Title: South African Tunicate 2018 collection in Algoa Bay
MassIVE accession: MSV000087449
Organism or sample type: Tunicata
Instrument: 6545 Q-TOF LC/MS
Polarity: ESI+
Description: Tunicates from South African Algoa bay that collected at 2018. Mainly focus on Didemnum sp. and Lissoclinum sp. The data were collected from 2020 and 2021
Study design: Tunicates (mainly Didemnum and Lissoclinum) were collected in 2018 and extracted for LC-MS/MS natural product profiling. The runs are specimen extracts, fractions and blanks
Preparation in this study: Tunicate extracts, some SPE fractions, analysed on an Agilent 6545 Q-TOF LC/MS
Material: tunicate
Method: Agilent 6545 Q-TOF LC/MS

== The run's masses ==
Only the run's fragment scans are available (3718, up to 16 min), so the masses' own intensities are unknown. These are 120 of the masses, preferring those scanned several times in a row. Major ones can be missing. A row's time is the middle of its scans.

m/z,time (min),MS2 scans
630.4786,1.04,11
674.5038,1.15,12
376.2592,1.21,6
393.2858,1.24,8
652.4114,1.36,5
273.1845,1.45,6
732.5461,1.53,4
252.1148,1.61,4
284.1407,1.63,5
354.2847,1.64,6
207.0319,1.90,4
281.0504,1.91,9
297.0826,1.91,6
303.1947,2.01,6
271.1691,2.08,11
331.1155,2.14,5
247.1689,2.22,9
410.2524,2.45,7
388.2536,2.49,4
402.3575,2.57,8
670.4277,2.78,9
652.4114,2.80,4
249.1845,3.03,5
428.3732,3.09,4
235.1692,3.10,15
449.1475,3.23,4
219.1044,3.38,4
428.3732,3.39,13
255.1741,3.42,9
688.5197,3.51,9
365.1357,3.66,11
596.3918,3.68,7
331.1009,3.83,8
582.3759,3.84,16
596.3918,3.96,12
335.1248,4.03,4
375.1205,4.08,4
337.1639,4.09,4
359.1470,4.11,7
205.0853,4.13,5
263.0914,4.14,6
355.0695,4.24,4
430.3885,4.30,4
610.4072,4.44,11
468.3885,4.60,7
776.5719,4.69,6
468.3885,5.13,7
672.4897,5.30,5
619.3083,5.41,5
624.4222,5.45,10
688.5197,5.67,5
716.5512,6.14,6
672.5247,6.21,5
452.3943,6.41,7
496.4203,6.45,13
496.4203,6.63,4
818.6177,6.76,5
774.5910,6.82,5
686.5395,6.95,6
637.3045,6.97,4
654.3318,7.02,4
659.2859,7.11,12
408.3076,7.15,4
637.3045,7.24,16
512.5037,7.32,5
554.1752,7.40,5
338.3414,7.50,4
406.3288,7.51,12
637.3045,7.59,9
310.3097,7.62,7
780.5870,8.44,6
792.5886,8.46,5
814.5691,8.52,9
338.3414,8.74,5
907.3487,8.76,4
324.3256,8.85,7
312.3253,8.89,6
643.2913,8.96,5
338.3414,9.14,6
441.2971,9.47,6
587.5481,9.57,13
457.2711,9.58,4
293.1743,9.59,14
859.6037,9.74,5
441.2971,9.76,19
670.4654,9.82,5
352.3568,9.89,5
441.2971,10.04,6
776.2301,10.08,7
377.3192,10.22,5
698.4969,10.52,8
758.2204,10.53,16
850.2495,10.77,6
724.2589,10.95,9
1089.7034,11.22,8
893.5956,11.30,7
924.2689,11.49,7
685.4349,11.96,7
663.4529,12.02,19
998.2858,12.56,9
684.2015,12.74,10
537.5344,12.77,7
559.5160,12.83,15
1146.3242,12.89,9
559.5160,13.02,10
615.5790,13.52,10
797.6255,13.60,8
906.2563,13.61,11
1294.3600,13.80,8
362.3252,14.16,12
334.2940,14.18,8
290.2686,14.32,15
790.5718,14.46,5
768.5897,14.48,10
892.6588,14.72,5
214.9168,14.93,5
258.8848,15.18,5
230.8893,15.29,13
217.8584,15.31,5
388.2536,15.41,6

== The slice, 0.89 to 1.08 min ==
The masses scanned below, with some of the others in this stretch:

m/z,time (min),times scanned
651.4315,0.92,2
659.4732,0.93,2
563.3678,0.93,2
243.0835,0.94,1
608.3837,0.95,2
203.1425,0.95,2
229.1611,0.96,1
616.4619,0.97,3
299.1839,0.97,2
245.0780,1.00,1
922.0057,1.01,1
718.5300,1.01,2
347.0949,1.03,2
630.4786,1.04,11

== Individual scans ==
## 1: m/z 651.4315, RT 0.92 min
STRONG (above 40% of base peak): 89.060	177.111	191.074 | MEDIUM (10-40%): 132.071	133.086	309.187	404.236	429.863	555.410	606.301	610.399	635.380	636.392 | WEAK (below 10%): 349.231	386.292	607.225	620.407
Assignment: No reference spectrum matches. No formula scored well. Small ions: 133.086 C6H13O3+, 89.060 C4H9O2+. Commonly read as 133.086 (polyethylene glycol unit), 89.060 (polyethylene glycol unit), though other structures fit.

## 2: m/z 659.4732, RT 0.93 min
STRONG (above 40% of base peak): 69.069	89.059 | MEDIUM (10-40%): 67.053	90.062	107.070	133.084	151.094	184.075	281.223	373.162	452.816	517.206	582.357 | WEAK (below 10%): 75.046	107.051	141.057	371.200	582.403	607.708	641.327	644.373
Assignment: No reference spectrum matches. No formula scored well. Small ions: 107.070 C4H11O3+, 89.059 C4H9O2+, 69.069 C5H9+. Commonly read as 89.059 (polyethylene glycol unit), though other structures fit.

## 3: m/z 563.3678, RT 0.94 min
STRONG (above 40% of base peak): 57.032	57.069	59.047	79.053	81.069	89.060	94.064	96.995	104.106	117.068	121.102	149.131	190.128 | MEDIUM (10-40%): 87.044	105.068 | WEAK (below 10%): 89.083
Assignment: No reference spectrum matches. No formula scored well. Small ions: 121.102 C9H13+, 104.106 C5H14NO+, 89.060 C4H9O2+, 87.044 C4H7O2+. Commonly read as 104.106 (choline), 89.060 (polyethylene glycol unit), though other structures fit.

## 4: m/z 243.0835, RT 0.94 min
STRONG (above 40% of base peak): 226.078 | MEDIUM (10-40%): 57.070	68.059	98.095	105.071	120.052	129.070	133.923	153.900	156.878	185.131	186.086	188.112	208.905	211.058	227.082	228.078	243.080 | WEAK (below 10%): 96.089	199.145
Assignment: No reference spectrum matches. No formula scored well. Neutral losses: CH4O to 211.058. Small ions: 129.070 C10H9+, 57.070 C4H9+.

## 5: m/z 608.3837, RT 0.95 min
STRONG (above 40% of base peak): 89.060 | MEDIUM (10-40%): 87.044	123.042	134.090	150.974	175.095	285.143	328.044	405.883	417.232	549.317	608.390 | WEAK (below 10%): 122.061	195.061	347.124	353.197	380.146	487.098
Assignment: Fragments: 175.095 C8H15O4+, 89.060 C4H9O2+, 87.044 C4H7O2+. [M+NH4]+ of C26H54O14, probably HO-PEG13-OH, OCCOCCOCCOCCOCCOCCOCCOCCOCCOCCOCCOCCOCCO. (p = 0.83).
Possible structures for C26H54O14 [M+NH4]+ (probability):
0.83 HO-PEG13-OH, OCCOCCOCCOCCOCCOCCOCCOCCOCCOCCOCCOCCOCCO
0.17 not listed

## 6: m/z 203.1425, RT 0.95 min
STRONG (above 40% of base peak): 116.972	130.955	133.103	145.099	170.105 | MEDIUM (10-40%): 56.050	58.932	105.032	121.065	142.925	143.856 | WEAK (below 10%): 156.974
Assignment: Ion formula probably C14H19O+. This spectrum alone may not be enough to confirm it. Much of the strong signal is not assigned to this ion.

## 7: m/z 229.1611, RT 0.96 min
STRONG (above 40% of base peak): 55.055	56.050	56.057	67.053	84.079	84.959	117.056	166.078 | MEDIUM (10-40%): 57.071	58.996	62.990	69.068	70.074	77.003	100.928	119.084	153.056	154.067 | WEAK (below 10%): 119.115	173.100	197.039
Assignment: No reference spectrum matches. No formula scored well. Small ions: 67.053 C5H7+, 55.055 C4H7+.

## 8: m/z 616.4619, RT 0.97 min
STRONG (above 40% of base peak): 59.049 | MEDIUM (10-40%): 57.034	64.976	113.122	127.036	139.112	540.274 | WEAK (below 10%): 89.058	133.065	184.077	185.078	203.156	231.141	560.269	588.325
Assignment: Tentatively PPG (10), CC(O)COC(C)COC(C)COC(C)COC(C)COC(C)COC(C)COC(C)COC(C)COC(C)CO (C30H62O11, [M+NH4]+). (p = 0.56). Class: Organooxygen compounds. This scan alone may not settle the call.
Possible structures for C30H62O11 [M+NH4]+ (probability):
0.56 PPG (10), CC(O)COC(C)COC(C)COC(C)COC(C)COC(C)COC(C)COC(C)COC(C)COC(C)CO
0.44 not listed

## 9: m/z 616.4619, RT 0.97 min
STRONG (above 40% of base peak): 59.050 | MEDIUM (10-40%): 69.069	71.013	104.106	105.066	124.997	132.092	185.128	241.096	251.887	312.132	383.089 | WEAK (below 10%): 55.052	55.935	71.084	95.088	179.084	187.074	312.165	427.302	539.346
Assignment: The ion is C30H66NO11+. (p = 0.94) Class: Organooxygen compounds. This scan alone may not settle the call.

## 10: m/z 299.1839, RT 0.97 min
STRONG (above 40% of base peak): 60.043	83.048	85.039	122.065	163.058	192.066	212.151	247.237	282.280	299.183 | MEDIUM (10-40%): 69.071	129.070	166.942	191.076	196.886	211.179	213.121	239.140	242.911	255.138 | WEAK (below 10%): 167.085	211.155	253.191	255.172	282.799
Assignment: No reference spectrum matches. No formula scored well. Small ions: 129.070 C10H9+, 69.071 C5H9+.

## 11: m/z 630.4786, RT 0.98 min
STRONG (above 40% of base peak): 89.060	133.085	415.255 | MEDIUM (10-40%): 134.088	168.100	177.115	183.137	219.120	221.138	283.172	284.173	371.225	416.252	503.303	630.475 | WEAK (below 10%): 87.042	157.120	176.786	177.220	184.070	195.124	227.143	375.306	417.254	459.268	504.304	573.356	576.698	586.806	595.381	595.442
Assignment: Fragment formulas: 415.255 C18H39O10+, 221.138 C10H21O5+, 89.060 C4H9O2+. Ion formula probably C31H68NO11+.

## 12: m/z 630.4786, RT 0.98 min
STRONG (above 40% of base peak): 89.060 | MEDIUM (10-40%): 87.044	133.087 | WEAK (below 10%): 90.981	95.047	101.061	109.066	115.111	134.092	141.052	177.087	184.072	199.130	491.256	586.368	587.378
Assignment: Ion formula probably C31H68NO11+. This scan alone may not settle the call. (p = 0.72)

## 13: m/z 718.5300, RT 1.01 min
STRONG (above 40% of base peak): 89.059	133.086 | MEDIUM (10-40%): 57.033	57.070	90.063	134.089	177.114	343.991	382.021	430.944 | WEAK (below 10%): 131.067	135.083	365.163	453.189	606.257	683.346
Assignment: Peaks explained: 133.086 C6H13O3+, 89.059 C4H9O2+. C35H76NO13+; most likely C35H72O13 as [M+NH4]+. No structure assigned. (p = 0.74).
Possible structures for C35H72O13 [M+NH4]+ (probability):
0.17 CCCCCCCCCCCOCCOCCOCCOCCOCCOCCOCCOCCOCCOCCOCCOCCO
0.83 not listed

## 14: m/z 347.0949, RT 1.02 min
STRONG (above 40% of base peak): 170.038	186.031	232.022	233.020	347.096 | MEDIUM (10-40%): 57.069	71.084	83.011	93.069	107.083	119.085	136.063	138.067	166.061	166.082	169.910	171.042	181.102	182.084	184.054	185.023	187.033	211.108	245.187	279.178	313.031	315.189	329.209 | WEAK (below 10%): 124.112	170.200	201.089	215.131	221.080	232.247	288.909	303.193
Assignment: Ion formula probably C12H20NaO10+. Another ion of the same compound would help confirm this.

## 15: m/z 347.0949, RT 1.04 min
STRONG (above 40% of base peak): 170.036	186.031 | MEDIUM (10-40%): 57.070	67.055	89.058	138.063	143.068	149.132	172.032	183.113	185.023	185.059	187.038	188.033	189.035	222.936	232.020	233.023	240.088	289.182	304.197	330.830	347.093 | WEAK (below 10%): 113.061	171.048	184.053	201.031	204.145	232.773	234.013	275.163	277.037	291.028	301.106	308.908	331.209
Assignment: Ion formula probably C12H20NaO10+. Another ion of the same compound would help confirm this. (p = 0.51)

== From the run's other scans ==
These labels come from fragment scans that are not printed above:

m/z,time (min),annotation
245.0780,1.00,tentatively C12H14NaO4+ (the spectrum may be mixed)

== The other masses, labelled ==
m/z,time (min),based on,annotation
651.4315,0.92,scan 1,unknown
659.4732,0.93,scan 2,unknown
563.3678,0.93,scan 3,unknown
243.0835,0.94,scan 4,unknown
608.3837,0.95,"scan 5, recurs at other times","likely HO-PEG13-OH, C26H54O14 [M+NH4]+, usually a lab contaminant (perhaps background, or a peak's tail)"
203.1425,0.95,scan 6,tentatively C14H19O+ (the spectrum may be mixed)
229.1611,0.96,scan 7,unknown
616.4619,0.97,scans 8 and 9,"tentatively PPG (10), C30H62O11 [M+NH4]+, usually a lab contaminant"
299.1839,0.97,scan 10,unknown
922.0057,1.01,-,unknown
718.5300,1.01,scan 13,probably C35H72O13 [M+NH4]+
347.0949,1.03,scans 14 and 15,tentatively C12H20NaO10+
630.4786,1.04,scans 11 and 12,tentatively C31H68NO11+